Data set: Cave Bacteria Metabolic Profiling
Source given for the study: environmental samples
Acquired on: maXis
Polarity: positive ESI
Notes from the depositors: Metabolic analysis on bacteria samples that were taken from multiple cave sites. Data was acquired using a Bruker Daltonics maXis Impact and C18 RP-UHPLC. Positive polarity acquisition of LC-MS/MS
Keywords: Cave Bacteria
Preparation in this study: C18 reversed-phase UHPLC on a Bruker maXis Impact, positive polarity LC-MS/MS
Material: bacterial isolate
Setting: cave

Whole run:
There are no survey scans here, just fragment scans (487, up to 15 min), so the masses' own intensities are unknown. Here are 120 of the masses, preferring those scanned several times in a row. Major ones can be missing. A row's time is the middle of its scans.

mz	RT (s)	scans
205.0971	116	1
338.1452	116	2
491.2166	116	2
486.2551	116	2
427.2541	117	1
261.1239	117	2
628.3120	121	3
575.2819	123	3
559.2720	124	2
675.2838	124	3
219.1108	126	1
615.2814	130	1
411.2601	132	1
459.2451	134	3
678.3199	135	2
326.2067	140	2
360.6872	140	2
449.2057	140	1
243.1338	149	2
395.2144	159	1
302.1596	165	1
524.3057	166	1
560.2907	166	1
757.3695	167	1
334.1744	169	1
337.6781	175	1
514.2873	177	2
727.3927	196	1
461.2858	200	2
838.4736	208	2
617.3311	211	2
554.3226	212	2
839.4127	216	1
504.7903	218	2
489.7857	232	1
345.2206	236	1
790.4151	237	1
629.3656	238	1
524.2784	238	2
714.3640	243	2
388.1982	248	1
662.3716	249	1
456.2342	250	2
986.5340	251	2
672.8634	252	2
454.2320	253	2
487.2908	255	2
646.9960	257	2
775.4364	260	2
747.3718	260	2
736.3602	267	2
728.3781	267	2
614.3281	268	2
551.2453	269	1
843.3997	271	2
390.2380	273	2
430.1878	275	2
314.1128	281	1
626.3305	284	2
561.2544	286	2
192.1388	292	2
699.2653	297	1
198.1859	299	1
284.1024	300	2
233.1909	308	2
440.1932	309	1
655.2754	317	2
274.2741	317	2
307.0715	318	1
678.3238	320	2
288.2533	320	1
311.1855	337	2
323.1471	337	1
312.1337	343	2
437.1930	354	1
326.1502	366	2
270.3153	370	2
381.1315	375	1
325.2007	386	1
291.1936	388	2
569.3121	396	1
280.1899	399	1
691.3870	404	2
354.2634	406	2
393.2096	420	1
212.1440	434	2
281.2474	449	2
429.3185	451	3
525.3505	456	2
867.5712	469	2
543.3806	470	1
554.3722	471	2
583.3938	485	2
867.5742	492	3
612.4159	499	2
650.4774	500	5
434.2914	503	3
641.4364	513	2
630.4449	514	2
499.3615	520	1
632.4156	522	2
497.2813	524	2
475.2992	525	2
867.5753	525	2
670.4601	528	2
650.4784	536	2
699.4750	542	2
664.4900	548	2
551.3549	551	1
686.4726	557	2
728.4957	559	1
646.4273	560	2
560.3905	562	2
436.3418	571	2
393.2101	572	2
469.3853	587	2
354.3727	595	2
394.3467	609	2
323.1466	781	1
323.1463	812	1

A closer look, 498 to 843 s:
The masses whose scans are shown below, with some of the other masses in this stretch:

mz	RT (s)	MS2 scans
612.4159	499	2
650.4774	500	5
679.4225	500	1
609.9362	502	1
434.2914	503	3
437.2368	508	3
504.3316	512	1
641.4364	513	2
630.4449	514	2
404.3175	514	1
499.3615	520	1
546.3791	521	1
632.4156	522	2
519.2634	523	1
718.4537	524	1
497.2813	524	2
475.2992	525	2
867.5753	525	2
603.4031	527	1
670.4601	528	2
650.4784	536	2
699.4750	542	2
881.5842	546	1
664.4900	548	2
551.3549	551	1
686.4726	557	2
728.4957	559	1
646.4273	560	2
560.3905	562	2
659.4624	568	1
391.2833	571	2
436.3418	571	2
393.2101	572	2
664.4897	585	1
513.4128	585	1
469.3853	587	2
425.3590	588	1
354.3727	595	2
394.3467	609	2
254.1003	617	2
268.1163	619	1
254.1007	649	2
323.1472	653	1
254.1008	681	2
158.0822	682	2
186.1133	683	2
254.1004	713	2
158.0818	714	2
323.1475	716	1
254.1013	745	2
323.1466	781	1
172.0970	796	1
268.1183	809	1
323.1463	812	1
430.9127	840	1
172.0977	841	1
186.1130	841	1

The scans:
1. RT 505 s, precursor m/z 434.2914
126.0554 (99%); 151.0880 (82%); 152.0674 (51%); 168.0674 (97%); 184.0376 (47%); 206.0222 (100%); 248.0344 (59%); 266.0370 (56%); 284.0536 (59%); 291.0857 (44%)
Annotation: Best ion formula, uncertain: C25H40NO5+. Much of the strong signal is not assigned to this ion.

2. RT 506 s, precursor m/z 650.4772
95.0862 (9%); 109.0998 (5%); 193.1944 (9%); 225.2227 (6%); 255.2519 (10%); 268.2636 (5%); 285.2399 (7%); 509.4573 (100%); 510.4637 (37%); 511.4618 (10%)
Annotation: PE 29:0, C34H68NO8P, [M+H]+; phosphatidylethanolamine by its class-specific fragments. Sum composition; the individual chains are not resolved.
Peak formulas, by exact mass:
509.4573 C32H61O4+ (loss of C2H8NO4P)
285.2399 C17H33O3+
268.2636 C17H34NO+
225.2227 C15H29O+
193.1944 C14H25+
109.0998 C8H13+
95.0862 C7H11+

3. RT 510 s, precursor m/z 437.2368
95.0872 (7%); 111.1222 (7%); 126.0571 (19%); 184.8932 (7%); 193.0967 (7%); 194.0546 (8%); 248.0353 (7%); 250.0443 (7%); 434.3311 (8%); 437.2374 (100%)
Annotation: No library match. No formula scored well. Low-mass fragments fit 95.0872 C7H11+.

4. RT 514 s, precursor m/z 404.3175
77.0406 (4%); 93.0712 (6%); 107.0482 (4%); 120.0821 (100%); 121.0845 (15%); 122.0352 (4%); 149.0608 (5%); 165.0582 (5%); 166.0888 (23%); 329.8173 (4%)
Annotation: C25H41NO3, [M+H]+: Phe-C16:0 or an isomer (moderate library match). CCCCCCCCCCCCCCCC(=O)NC(Cc1ccccc1)C(=O)O Alternative with the same formula: FA 16:0 amide of phenylalanine.
Peak formulas, by exact mass:
149.0608 C9H9O2+
120.0821 C8H10N+
107.0482 C7H7O+

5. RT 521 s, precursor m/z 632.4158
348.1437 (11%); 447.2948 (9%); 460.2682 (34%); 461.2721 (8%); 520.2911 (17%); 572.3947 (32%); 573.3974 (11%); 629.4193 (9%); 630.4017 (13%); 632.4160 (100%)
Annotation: Best ion formula, uncertain: C34H59NNaO8+. This scan alone may not settle the call.
Peak formulas, by exact mass:
632.4160 C34H59NNaO8+ precursor
520.2911 C26H43NNaO8+ (loss of C8H16)
460.2682 C24H39NNaO6+ (loss of C10H20O2)
348.1437 C16H23NNaO6+

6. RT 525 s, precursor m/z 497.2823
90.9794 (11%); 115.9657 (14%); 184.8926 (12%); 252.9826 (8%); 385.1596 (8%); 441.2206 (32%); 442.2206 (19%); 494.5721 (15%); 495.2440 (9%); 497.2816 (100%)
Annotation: Best ion formula, uncertain: C28H43NaO4P+. This ion alone may not settle the call.

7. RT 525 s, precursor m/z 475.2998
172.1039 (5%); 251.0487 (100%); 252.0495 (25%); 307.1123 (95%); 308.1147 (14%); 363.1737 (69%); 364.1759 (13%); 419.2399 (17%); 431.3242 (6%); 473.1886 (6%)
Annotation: Best ion formula, uncertain: C28H44O4P+. Class: Organic phosphoric acids and derivatives.
Peak formulas, by exact mass:
419.2399 C24H36O4P+ (loss of C4H8)
363.1737 C20H28O4P+ (loss of C8H16)
307.1123 C16H20O4P+ (loss of C12H24)

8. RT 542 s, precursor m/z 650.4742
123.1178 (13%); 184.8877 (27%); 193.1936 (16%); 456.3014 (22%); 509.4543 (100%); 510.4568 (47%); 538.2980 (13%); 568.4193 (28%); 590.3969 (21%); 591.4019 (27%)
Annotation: [M+H]+ of PE 29:0, C34H68NO8P (rule-based lipid annotation).
Peak formulas, by exact mass:
591.4019 C31H60O8P+ (loss of C3H9N)
509.4543 C32H61O4+ (loss of C2H8NO4P)
193.1936 C14H25+
123.1178 C9H15+

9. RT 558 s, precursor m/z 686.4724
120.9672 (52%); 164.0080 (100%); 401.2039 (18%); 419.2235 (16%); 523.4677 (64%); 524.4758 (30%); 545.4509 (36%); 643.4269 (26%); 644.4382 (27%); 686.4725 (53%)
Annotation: Ion C35H70NNaO8P+, likely [M+Na]+ of C35H70NO8P; structure open.
Peak formulas, by exact mass:
686.4725 C35H70NNaO8P+ precursor
643.4269 C33H65NaO8P+ (loss of C2H5N)
545.4509 C33H62NaO4+ (loss of C2H8NO4P)
419.2235 C20H36O7P+
401.2039 C18H35NaO6P+
164.0080 C2H8NNaO4P+
120.9672 C2H2O4P+

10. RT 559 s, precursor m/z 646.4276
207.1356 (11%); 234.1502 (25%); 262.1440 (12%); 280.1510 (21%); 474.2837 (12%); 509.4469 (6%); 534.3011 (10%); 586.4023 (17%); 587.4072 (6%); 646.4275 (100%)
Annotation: Best ion formula, uncertain: C35H61NNaO8+. This scan alone may not settle the call.
Peak formulas, by exact mass:
646.4275 C35H61NNaO8+ precursor
586.4023 C33H57NNaO6+ (loss of C2H4O2)
534.3011 C27H45NNaO8+ (loss of C8H16)
474.2837 C25H41NNaO6+ (loss of C10H20O2)
280.1510 C13H23NNaO4+
234.1502 C14H20NO2+
207.1356 C11H20NaO2+

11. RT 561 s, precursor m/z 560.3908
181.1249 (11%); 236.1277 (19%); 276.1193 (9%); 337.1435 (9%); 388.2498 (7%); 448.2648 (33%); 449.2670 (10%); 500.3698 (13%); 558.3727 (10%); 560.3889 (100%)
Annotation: Best ion formula, uncertain: C31H55NNaO6+. This scan alone may not settle the call.
Peak formulas, by exact mass:
560.3889 C31H55NNaO6+ precursor
500.3698 C29H51NNaO4+ (loss of C2H4O2)
448.2648 C23H39NNaO6+ (loss of C8H16)
388.2498 C21H35NNaO4+ (loss of C10H20O2)
276.1193 C13H19NNaO4+

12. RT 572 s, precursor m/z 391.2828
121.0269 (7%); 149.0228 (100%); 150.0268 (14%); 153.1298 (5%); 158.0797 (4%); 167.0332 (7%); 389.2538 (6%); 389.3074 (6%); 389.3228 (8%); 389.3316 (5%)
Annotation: Ion C24H39O4+, likely [M+H]+ of C24H38O4; structure open.
Peak formulas, by exact mass:
167.0332 C8H7O4+
149.0228 C8H5O3+
121.0269 C7H5O2+

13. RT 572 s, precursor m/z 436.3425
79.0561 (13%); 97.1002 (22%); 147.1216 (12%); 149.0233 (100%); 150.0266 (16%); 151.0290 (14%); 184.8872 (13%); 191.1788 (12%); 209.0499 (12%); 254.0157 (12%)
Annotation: Best ion formula, uncertain: C26H46NO4+.

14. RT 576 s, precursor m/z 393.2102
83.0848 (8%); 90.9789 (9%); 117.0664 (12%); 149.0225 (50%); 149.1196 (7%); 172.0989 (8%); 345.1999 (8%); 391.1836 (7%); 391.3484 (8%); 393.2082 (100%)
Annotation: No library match. No formula scored well. Low-mass fragments fit 83.0848 C6H11+.

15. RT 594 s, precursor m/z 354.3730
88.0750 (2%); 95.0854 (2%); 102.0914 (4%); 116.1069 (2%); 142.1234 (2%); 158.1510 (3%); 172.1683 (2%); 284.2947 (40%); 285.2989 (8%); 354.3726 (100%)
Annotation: Likely amylamine-C18:0, CCCCCCCCCCCCCCCCCC(=O)NCCCCC or a close isomer (C23H47NO, [M+H]+). Class: Fatty Acyls.
Chance of each structure for C23H47NO [M+H]+:
amylamine-C18:0, CCCCCCCCCCCCCCCCCC(=O)NCCCCC (0.20)
N-(3-methylbutyl)octadecanamide, CCCCCCCCCCCCCCCCCC(=O)NCCC(C)C (0.14)
N-undecyldodecanamide, CCCCCCCCCCCNC(=O)CCCCCCCCCCC (0.04)
none of these (0.62)
Peak formulas, by exact mass:
354.3726 C23H48NO+ precursor
284.2947 C18H38NO+ (loss of C5H10)
172.1683 C10H22NO+ (loss of C13H26)
142.1234 C8H16NO+
116.1069 C6H14NO+
102.0914 C5H12NO+
95.0854 C7H11+
88.0750 C4H10NO+

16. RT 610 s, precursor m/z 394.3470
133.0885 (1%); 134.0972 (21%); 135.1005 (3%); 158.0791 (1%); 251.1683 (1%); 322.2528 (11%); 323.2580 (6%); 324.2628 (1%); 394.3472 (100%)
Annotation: Likely DODPA, CC(C)(C)CC(C)(C)c1ccc(Nc2ccc(C(C)(C)CC(C)(C)C)cc2)cc1 (C28H43N, [M+H]+).
Chance of each structure for C28H43N [M+H]+:
DODPA, CC(C)(C)CC(C)(C)c1ccc(Nc2ccc(C(C)(C)CC(C)(C)C)cc2)cc1 (0.71)
CCCCCC(C)(C)c1ccc(Nc2ccc(C(C)(C)CCCCC)cc2)cc1 (0.12)
CCC(C)(C)C(C)(C)c1ccc(Nc2ccc(C(C)(C)C(C)(C)CC)cc2)cc1 (0.04)
none of these (0.13)
Peak formulas, by exact mass:
394.3472 C28H44N+ precursor
322.2528 C23H32N+ (loss of C5H12)
134.0972 C9H12N+

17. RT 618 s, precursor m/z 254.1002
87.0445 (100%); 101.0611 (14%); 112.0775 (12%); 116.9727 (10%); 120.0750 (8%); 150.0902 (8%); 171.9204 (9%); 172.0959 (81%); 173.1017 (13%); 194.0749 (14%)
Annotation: [M+Na]+ of C10H17NO5; best candidate, uncertain: 2-[acetyl(2-acetyloxyethyl)amino]ethyl acetate, CC(=O)OCCN(CCOC(C)=O)C(C)=O. This scan alone may not settle the call.
Chance of each structure for C10H17NO5 [M+Na]+:
2-[acetyl(2-acetyloxyethyl)amino]ethyl acetate, CC(=O)OCCN(CCOC(C)=O)C(C)=O (0.57)
none of these (0.43)
Peak formulas, by exact mass:
112.0775 C6H10NO+ (loss of C4H7NaO4)
101.0611 C5H9O2+ (loss of C5H8NNaO3)
87.0445 C4H7O2+ (loss of C6H10NNaO3)

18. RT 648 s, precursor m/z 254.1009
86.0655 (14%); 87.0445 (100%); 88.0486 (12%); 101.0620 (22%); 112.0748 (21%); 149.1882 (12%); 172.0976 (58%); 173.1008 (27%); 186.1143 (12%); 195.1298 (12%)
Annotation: Ion C10H17NNaO5+, likely [M+Na]+ of C10H17NO5; structure open. This scan alone may not settle the call.
Chance of each structure for C10H17NO5 [M+Na]+:
2-[acetyl(2-acetyloxyethyl)amino]ethyl acetate, CC(=O)OCCN(CCOC(C)=O)C(C)=O (0.37)
none of these (0.63)
Peak formulas, by exact mass:
186.1143 C9H16NO3+ (loss of CHNaO2)
172.0976 C8H14NO3+ (loss of C2H3NaO2)
87.0445 C4H7O2+ (loss of C6H10NNaO3)

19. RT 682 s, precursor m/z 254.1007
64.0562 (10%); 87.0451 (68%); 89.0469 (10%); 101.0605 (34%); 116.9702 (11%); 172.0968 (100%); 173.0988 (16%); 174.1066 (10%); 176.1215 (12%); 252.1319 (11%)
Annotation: Ion C10H17NNaO5+, likely [M+Na]+ of C10H17NO5; structure open. Class: Carboxylic acids and derivatives. This scan alone may not settle the call.
Chance of each structure for C10H17NO5 [M+Na]+:
2-[acetyl(2-acetyloxyethyl)amino]ethyl acetate, CC(=O)OCCN(CCOC(C)=O)C(C)=O (0.37)
none of these (0.63)
Peak formulas, by exact mass:
172.0968 C8H14NO3+ (loss of C2H3NaO2)
101.0605 C5H9O2+ (loss of C5H8NNaO3)
87.0451 C4H7O2+ (loss of C6H10NNaO3)

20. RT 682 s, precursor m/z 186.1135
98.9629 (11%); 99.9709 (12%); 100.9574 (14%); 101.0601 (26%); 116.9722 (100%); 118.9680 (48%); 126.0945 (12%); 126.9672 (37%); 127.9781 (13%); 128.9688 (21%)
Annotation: Reads as inorganic or metal-containing ion. This scan alone may not settle the call.

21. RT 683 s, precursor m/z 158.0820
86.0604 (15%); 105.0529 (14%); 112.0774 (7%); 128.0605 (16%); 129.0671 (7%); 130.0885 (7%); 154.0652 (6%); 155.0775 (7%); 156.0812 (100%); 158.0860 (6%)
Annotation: Ion formula C7H12NO3+; adduct and structure open. This scan alone may not settle the call. Much of the strong signal is not assigned to this ion.

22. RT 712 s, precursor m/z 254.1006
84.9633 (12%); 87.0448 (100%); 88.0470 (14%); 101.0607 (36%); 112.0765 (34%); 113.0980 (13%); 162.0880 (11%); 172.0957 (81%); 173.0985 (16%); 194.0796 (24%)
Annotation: Ion C10H17NNaO5+, likely [M+Na]+ of C10H17NO5; structure open. This scan alone may not settle the call.
Chance of each structure for C10H17NO5 [M+Na]+:
2-[acetyl(2-acetyloxyethyl)amino]ethyl acetate, CC(=O)OCCN(CCOC(C)=O)C(C)=O (0.37)
none of these (0.63)
Peak formulas, by exact mass:
194.0796 C8H13NNaO3+ (loss of C2H4O2)
162.0880 C8H13NNaO+ (loss of C2H4O4)
113.0980 C7H13O+ (loss of C3H4NNaO4)
112.0765 C6H10NO+ (loss of C4H7NaO4)
101.0607 C5H9O2+ (loss of C5H8NNaO3)
87.0448 C4H7O2+ (loss of C6H10NNaO3)

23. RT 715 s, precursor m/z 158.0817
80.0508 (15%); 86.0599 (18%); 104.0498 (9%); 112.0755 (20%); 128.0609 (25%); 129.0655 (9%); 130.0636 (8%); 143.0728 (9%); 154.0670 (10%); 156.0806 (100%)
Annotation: Best ion formula, uncertain: C7H12NO3+. This scan alone may not settle the call. Much of the strong signal is not assigned to this ion.

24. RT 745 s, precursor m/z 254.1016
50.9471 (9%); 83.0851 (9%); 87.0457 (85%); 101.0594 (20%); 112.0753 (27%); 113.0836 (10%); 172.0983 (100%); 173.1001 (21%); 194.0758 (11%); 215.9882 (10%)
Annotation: Best ion formula, uncertain: C10H17NNaO5+. This scan alone may not settle the call.
Peak formulas, by exact mass:
172.0983 C8H14NO3+ (loss of C2H3NaO2)
101.0594 C5H9O2+ (loss of C5H8NNaO3)
87.0457 C4H7O2+ (loss of C6H10NNaO3)
83.0851 C6H11+ (loss of C4H6NNaO5)

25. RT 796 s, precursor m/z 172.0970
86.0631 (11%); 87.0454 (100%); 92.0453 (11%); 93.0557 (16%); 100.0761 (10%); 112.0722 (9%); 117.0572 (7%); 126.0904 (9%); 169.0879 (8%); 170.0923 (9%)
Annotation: Ion formula C8H14NO3+; adduct and structure open.
Peak formulas, by exact mass:
126.0904 C7H12NO+ (loss of CH2O2)
100.0761 C5H10NO+ (loss of C3H4O2)
93.0557 C3H9O3+ (loss of C5H5N)
87.0454 C4H7O2+ (loss of C4H7NO)

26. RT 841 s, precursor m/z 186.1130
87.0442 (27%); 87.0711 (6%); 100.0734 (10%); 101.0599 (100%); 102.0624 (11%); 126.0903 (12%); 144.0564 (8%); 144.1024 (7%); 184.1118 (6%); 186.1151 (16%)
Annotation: Ion formula C9H16NO3+; adduct and structure open.
Peak formulas, by exact mass:
144.1024 C7H14NO2+ (loss of C2H2O)
126.0903 C7H12NO+ (loss of C2H4O2)
101.0599 C5H9O2+ (loss of C4H7NO)
87.0442 C4H7O2+ (loss of C5H9NO)

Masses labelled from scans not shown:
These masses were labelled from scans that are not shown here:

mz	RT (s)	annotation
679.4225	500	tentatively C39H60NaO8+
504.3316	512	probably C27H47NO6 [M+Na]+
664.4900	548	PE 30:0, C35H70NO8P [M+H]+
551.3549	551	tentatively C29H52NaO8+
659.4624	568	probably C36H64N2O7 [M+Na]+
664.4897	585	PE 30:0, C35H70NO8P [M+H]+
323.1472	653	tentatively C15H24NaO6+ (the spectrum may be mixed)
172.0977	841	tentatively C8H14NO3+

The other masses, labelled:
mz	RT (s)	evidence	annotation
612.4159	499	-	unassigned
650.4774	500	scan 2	PE 29:0, C34H68NO8P [M+H]+
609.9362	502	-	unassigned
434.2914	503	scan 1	tentatively C25H40NO5+ (the spectrum may be mixed)
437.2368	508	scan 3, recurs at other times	unassigned (perhaps background, or a peak's tail)
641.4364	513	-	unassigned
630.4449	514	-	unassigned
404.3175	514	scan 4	tentatively Phe-C16:0 or an isomer, C25H41NO3 [M+H]+
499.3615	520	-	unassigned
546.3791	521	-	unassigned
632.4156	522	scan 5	tentatively C34H59NNaO8+
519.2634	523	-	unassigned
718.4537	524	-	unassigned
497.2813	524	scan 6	tentatively C28H43NaO4P+
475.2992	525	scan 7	tentatively C28H44O4P+
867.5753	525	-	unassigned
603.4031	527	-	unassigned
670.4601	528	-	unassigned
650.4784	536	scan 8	PE 29:0, C34H68NO8P [M+H]+
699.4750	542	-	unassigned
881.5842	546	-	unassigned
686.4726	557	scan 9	probably C35H70NO8P [M+Na]+
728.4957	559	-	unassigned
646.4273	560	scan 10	tentatively C35H61NNaO8+
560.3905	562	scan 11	tentatively C31H55NNaO6+
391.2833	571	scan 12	probably C24H38O4 [M+H]+
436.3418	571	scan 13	tentatively C26H46NO4+
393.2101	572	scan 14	unassigned
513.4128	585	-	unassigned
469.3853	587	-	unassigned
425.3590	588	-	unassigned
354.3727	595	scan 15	likely amylamine-C18:0 or an isomer, C23H47NO [M+H]+
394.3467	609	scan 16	likely DODPA, C28H43N [M+H]+, usually a lab contaminant
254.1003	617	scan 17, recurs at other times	tentatively 2-[acetyl(2-acetyloxyethyl)amino]ethyl acetate, C10H17NO5 [M+Na]+, usually a lab contaminant (perhaps background, or a peak's tail)
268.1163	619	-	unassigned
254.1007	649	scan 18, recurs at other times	probably C10H17NO5 [M+Na]+ (perhaps background, or a peak's tail)
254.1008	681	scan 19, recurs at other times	probably C10H17NO5 [M+Na]+ (perhaps background, or a peak's tail)
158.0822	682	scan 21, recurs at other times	probably C7H12NO3+ (the spectrum may be mixed) (perhaps background, or a peak's tail)
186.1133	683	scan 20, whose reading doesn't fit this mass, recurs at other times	unassigned (perhaps background, or a peak's tail)
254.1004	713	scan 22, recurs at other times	probably C10H17NO5 [M+Na]+ (perhaps background, or a peak's tail)
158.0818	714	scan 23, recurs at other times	tentatively C7H12NO3+ (the spectrum may be mixed) (perhaps background, or a peak's tail)
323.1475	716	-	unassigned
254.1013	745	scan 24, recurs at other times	tentatively C10H17NNaO5+ (perhaps background, or a peak's tail)
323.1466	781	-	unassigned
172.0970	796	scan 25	C8H14NO3+
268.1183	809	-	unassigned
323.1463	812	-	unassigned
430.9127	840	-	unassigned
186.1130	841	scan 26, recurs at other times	C9H16NO3+ (perhaps background, or a peak's tail)